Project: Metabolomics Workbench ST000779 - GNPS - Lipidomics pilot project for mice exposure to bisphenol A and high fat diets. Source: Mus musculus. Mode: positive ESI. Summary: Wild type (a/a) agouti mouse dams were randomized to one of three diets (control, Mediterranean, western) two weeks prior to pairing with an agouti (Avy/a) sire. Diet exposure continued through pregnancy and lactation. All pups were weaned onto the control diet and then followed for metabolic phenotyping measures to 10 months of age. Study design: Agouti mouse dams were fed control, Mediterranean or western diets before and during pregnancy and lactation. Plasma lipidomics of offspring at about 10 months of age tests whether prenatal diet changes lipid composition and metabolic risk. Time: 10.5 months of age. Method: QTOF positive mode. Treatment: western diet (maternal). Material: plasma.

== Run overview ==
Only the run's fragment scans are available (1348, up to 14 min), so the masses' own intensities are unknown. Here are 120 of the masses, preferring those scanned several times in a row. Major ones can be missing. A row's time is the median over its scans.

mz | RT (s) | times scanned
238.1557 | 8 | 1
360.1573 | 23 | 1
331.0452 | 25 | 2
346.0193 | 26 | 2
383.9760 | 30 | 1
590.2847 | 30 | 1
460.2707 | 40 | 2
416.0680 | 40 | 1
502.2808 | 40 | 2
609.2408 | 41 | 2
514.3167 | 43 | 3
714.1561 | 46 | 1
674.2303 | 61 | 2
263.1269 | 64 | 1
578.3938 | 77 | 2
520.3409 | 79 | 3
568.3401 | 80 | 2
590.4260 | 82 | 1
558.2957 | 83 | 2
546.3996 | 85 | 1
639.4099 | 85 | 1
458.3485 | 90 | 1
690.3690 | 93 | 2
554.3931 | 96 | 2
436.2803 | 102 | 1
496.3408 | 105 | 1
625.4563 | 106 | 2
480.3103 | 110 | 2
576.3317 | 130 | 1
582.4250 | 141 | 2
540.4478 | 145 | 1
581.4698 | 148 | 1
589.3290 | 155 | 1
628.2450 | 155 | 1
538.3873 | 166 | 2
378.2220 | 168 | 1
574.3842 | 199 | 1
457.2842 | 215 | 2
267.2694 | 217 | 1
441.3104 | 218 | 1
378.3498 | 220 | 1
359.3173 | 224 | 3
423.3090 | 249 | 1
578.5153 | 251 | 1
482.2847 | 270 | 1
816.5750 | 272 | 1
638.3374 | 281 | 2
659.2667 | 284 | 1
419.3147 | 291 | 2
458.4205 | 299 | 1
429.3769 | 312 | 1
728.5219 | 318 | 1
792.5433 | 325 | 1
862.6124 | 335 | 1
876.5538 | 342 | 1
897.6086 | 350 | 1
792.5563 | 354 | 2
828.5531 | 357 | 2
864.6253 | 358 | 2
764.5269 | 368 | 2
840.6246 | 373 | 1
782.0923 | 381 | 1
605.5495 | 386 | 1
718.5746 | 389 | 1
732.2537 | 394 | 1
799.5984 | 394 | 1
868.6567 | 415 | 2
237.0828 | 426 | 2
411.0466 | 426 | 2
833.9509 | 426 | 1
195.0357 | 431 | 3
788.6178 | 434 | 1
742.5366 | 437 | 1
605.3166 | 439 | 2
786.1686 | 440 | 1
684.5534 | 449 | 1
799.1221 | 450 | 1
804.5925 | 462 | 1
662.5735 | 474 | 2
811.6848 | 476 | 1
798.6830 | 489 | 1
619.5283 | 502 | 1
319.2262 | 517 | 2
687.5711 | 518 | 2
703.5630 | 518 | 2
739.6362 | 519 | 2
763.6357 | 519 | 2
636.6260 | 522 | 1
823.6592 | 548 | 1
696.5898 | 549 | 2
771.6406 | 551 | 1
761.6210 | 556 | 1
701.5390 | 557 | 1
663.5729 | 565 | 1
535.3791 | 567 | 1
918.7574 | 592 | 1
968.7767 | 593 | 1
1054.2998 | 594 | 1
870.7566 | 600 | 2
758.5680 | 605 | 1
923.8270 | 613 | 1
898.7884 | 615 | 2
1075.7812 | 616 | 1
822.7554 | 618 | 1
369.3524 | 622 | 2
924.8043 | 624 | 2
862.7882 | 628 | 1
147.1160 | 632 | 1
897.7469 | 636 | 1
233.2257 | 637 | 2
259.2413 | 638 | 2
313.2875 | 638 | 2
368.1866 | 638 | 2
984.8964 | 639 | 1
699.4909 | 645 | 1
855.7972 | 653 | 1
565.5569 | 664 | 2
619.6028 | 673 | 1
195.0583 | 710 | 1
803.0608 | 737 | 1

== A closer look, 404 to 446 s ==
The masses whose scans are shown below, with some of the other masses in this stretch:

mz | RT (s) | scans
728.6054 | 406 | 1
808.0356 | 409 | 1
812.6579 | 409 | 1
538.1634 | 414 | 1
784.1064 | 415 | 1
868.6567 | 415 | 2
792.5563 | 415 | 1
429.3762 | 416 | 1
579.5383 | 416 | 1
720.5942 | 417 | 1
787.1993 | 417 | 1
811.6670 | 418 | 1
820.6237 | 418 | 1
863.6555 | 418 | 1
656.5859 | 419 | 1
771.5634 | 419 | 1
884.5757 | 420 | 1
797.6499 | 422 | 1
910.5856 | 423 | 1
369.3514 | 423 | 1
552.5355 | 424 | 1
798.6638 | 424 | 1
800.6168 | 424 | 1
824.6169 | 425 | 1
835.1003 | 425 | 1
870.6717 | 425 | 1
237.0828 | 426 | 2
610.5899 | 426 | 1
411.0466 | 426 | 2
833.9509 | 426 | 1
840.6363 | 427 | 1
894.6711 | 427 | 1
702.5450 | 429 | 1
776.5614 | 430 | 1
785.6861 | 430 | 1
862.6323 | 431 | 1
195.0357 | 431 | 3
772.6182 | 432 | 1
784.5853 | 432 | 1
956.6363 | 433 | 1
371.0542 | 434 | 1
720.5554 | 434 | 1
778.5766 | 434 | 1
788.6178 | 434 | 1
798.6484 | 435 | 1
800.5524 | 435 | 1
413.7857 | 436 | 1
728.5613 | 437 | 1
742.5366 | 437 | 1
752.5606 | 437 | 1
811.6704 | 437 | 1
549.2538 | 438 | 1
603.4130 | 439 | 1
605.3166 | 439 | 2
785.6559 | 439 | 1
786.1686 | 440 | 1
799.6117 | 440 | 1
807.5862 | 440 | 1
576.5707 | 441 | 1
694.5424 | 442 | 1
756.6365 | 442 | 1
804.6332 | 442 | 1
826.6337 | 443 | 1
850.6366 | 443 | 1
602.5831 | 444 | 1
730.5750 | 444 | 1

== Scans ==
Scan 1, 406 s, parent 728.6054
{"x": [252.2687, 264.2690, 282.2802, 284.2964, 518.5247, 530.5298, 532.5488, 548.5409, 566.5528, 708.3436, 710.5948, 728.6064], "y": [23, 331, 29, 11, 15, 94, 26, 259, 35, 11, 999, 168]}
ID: Assigned product ions: 710.5948 C42H80NO7+, 548.5409 C36H70NO2+, 264.2690 C18H34N+. [M+H]+ of HexCer 18:1;O2/18:0, C42H81NO8 (rule-based lipid annotation).

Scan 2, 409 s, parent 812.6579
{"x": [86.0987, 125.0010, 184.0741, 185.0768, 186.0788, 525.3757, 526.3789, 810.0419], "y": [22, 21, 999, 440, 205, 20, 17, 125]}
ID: The ion is best explained as C47H91NO7P+.

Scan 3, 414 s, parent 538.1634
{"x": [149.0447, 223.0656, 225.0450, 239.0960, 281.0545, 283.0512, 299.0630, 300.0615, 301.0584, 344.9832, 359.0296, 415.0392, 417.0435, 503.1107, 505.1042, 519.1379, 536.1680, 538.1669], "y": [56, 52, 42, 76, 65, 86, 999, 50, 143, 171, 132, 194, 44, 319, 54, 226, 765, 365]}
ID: Reads as siloxane background ion.

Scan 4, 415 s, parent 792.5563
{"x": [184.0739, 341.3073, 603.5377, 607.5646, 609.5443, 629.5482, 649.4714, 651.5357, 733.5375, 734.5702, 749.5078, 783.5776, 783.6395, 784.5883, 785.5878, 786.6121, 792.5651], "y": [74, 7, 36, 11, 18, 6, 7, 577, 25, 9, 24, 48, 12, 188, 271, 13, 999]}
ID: Peaks explained: 603.5377 C39H71O4+, 184.0739 C5H15NO4P+. The ion is best explained as C45H79NO8P+.

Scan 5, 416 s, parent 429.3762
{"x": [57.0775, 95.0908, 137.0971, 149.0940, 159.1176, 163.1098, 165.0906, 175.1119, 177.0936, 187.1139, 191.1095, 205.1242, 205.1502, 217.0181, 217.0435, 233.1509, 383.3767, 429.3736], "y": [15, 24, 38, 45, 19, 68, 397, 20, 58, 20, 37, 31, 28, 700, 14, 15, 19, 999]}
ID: Tentative composition C29H49O2+. This scan alone may not settle the call.

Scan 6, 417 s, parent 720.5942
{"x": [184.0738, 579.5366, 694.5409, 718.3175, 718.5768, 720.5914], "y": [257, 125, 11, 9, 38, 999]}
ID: Assigned ions: 579.5366 C37H71O4+, 184.0738 C5H15NO4P+. [M+H]+ of PC O-32:0, C40H82NO7P (rule-based lipid annotation).

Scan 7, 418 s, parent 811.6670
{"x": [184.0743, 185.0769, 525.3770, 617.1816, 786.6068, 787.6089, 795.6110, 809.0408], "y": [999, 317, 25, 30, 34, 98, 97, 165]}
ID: SM 42:3;O2, C47H91N2O6P, [M+H]+; sphingomyelin by its class-specific fragments.

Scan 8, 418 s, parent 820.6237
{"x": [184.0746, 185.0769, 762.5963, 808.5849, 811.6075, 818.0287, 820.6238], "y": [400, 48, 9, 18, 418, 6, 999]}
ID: Lipid: PC O-40:6 (C48H86NO7P, [M+H]+).

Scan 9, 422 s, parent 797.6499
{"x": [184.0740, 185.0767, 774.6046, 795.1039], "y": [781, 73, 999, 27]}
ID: Tentative composition C46H90N2O6P+.

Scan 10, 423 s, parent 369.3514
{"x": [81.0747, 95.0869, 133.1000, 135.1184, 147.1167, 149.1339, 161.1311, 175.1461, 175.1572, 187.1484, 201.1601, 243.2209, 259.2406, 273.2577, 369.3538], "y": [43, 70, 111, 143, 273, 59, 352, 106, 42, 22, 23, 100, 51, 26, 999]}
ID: Small ions: 149.1339 C11H17+, 147.1167 C11H15+, 135.1184 C10H15+, 95.0869 C7H11+. Formula: undetermined. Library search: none.

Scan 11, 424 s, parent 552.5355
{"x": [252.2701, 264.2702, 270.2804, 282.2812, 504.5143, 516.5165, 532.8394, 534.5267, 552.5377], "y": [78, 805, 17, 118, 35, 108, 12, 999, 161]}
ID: Peaks explained: 534.5267 C35H68NO2+, 516.5165 C35H66NO+, 282.2812 C18H36NO+, 264.2702 C18H34N+, 252.2701 C17H34N+. ceramide; Cer 18:1;O2/17:0; C35H69NO3; [M+H]+.

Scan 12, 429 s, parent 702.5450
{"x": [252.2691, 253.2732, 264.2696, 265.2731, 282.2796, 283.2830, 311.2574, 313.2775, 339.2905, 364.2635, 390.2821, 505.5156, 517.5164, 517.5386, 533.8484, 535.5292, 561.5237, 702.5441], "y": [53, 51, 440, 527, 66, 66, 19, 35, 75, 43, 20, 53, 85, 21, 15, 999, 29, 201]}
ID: Ion C39H77NO7P+, likely [M+H]+ of C39H76NO7P; structure open. Class: Glycerophospholipids.

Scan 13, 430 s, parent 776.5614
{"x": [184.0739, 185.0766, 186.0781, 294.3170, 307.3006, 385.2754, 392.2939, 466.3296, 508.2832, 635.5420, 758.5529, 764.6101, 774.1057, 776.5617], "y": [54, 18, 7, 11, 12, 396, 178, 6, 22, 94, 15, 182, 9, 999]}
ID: Peaks explained: 508.2832 C27H43NO6P+, 392.2939 C20H43NO4P+, 184.0739 C5H15NO4P+. Composition C45H79NO7P+; not identified further.

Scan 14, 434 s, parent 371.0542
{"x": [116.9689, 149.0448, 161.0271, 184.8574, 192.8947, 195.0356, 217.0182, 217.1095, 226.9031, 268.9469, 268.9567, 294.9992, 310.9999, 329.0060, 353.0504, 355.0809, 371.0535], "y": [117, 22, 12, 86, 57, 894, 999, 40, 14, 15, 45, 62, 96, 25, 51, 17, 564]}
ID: Reads as metal adduct ion. This scan alone may not settle the call.

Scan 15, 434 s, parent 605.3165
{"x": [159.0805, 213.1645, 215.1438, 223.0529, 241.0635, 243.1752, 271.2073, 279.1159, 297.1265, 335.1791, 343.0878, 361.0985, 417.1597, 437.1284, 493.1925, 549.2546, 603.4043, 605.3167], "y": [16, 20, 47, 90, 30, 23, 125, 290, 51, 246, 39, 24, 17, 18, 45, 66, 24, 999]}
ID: Assigned product ions: 335.1791 C19H28O3P+, 279.1159 C15H20O3P+. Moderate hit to Bis (2,4-di-tert-butylphenyl) pentaerythritol diphosphite, CC(C)(C)c1ccc(OP2OCC3(CO2)COP(Oc2ccc(C(C)(C)C)cc2C(C)(C)C)OC3)c(C(C)(C)C)c1; C33H50O6P2 as [M+H]+. The formula is firmer than the structure.

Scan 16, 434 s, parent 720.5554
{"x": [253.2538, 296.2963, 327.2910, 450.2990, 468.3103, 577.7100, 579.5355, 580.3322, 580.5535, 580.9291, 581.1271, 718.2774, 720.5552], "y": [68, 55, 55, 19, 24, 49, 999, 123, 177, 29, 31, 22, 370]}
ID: Fragment formulas: 579.5355 C37H71O4+, 296.2963 C19H38NO+, 253.2538 C17H33O+. phosphatidylethanolamine; PE 34:0; C39H78NO8P; [M+H]+.

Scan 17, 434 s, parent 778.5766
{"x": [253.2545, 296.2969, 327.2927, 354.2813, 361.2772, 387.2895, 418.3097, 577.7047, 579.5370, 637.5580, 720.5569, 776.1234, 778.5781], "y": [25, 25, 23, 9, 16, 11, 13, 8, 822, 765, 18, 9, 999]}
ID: Composition C45H81NO7P+; not identified further.

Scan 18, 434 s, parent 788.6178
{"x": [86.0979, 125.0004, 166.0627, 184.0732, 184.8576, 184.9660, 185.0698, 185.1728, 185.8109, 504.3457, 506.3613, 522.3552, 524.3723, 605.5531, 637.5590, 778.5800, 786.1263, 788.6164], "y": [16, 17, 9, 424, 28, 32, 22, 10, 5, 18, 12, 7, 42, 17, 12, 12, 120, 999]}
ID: Fragment formulas: 524.3723 C26H55NO7P+, 184.0732 C5H15NO4P+. Level 3: PC 36:1 | C44H86NO8P | [M+H]+.

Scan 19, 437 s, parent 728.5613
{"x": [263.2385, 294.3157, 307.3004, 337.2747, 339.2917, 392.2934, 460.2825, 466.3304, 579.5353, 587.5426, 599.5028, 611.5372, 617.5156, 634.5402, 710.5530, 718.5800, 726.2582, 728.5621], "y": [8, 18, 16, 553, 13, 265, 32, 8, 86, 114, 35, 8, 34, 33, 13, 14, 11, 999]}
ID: Fragments: 587.5426 C39H71O3+, 392.2934 C20H43NO4P+, 337.2747 C21H37O3+. Composition C41H79NO7P+; not identified further.

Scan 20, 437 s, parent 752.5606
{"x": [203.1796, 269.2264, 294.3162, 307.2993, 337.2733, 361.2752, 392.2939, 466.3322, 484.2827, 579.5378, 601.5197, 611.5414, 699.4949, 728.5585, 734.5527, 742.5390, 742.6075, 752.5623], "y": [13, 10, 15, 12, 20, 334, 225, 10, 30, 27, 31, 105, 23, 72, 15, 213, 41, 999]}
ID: Fragment formulas: 611.5414 C41H71O3+, 601.5197 C39H69O4+, 579.5378 C37H71O4+, 484.2827 C25H43NO6P+, 392.2939 C20H43NO4P+, 361.2752 C23H37O3+. Lipid PE O-38:5 (C43H78NO7P, [M+H]+); chains and positions are not fixed.

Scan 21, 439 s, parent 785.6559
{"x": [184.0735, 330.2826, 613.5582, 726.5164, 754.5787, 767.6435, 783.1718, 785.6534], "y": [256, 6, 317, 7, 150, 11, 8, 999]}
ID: Fragments are those of a sphingomyelin. Mass fits SM 40:2;O2, C45H89N2O6P, as [M+H]+.

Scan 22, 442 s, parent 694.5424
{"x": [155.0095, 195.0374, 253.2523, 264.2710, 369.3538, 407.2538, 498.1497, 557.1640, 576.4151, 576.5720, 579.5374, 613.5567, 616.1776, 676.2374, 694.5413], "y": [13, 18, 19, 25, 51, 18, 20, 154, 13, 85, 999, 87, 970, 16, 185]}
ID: Composition C37H77NO8P+; not identified further.

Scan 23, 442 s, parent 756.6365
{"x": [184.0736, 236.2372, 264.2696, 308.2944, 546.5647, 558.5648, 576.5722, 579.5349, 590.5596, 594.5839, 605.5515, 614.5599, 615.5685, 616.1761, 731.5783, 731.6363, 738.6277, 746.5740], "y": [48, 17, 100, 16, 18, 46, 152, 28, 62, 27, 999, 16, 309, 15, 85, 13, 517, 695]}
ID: Ion C44H86NO8+, likely [M+H]+ of C44H85NO8; structure open. Class: Sphingolipids.

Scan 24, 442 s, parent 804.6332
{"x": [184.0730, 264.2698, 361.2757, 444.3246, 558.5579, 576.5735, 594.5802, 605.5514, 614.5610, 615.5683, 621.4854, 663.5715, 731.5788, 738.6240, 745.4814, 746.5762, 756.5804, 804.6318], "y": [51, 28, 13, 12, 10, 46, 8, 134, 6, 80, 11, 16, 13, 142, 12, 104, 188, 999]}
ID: Probably HexCer 40:2;O2, C46H87NO8, as [M+Na]+. This ion alone may not settle the call.

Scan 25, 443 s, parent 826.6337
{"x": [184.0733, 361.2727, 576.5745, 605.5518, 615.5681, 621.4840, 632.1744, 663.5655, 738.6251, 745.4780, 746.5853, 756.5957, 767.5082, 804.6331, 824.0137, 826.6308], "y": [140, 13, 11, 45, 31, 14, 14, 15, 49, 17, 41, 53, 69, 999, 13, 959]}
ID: Peaks explained: 756.5957 C43H83NO7P+, 605.5518 C39H73O4+, 184.0733 C5H15NO4P+. Tentative composition C47H89NO8P+.

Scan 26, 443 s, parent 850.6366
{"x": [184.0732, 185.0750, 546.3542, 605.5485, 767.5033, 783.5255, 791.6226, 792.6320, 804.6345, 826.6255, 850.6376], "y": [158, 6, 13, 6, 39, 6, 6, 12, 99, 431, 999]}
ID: Mass differences fit CH2O2 to 804.6345. Tentative composition C49H89NO8P+.

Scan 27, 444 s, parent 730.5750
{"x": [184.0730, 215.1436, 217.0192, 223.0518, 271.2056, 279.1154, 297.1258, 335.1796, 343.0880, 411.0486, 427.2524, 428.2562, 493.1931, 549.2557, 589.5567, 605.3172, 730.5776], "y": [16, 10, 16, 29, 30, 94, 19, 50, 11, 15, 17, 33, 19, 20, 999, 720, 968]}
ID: Mass differences fit C2H8NO4P to 589.5567. Fragments: 589.5567 C39H73O3+, 279.1154 C15H20O3P+. Tentative composition C41H81NO7P+.

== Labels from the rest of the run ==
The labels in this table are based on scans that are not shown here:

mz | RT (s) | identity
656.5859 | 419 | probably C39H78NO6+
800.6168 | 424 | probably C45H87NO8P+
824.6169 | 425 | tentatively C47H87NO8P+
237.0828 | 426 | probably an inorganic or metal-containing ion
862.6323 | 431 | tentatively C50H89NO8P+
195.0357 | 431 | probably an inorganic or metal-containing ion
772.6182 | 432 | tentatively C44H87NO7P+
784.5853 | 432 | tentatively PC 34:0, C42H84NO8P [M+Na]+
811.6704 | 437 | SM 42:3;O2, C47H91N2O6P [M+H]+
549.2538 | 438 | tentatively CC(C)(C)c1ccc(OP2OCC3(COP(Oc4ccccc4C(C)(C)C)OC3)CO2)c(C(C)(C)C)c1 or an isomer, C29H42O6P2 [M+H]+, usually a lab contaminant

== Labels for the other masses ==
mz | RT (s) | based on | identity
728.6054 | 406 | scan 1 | HexCer 18:1;O2/18:0, C42H81NO8 [M+H]+
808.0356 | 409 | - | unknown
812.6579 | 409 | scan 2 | C47H91NO7P+
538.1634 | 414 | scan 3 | probably a siloxane background ion
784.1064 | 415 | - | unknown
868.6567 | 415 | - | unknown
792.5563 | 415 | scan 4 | C45H79NO8P+
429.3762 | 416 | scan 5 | tentatively C29H49O2+
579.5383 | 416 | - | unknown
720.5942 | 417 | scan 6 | PC O-32:0, C40H82NO7P [M+H]+
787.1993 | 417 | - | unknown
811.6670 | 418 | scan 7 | SM 42:3;O2, C47H91N2O6P [M+H]+
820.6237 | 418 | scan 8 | PC O-40:6, C48H86NO7P [M+H]+
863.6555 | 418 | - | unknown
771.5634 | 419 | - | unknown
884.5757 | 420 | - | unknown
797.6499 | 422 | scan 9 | tentatively C46H90N2O6P+
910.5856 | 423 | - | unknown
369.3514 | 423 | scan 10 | unknown
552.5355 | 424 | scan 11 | Cer 18:1;O2/17:0, C35H69NO3 [M+H]+
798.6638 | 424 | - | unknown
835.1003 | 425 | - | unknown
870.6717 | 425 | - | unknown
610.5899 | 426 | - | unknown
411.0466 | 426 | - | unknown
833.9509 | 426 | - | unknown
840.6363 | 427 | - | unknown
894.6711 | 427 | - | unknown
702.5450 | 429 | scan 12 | probably C39H76NO7P [M+H]+
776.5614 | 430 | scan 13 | C45H79NO7P+
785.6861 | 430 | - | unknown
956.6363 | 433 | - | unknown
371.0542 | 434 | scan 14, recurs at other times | probably a metal adduct ion (perhaps background, or a peak's tail)
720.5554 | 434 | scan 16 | PE 34:0, C39H78NO8P [M+H]+
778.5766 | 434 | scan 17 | C45H81NO7P+
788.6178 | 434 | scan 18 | PC 36:1, C44H86NO8P [M+H]+
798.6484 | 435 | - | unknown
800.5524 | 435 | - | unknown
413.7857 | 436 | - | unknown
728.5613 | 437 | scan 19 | C41H79NO7P+
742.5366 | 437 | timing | probably [M+Na]+ of the molecule that gives 720.5554 (PE 34:0)
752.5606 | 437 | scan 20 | PE O-38:5, C43H78NO7P [M+H]+
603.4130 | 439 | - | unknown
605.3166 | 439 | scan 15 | tentatively Bis (2,4-di-tert-butylphenyl) pentaerythritol diphosphite or an isomer, C33H50O6P2 [M+H]+, usually a lab contaminant
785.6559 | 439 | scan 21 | SM 40:2;O2, C45H89N2O6P [M+H]+
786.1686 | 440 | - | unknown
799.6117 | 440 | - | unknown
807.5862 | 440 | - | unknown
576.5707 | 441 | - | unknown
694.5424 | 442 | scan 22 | probably C37H77NO8P+
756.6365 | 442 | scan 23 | probably C44H85NO8 [M+H]+
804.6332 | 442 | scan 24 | likely HexCer 40:2;O2, C46H87NO8 [M+Na]+
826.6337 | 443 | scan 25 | tentatively C47H89NO8P+
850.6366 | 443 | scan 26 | tentatively C49H89NO8P+
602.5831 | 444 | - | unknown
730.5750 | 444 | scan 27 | tentatively C41H81NO7P+

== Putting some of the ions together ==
- At 434 s, 2 masses probably come from one molecule, PE 34:0 (C39H78NO8P): 720.5554 [M+H]+ and 742.5366 [M+Na]+.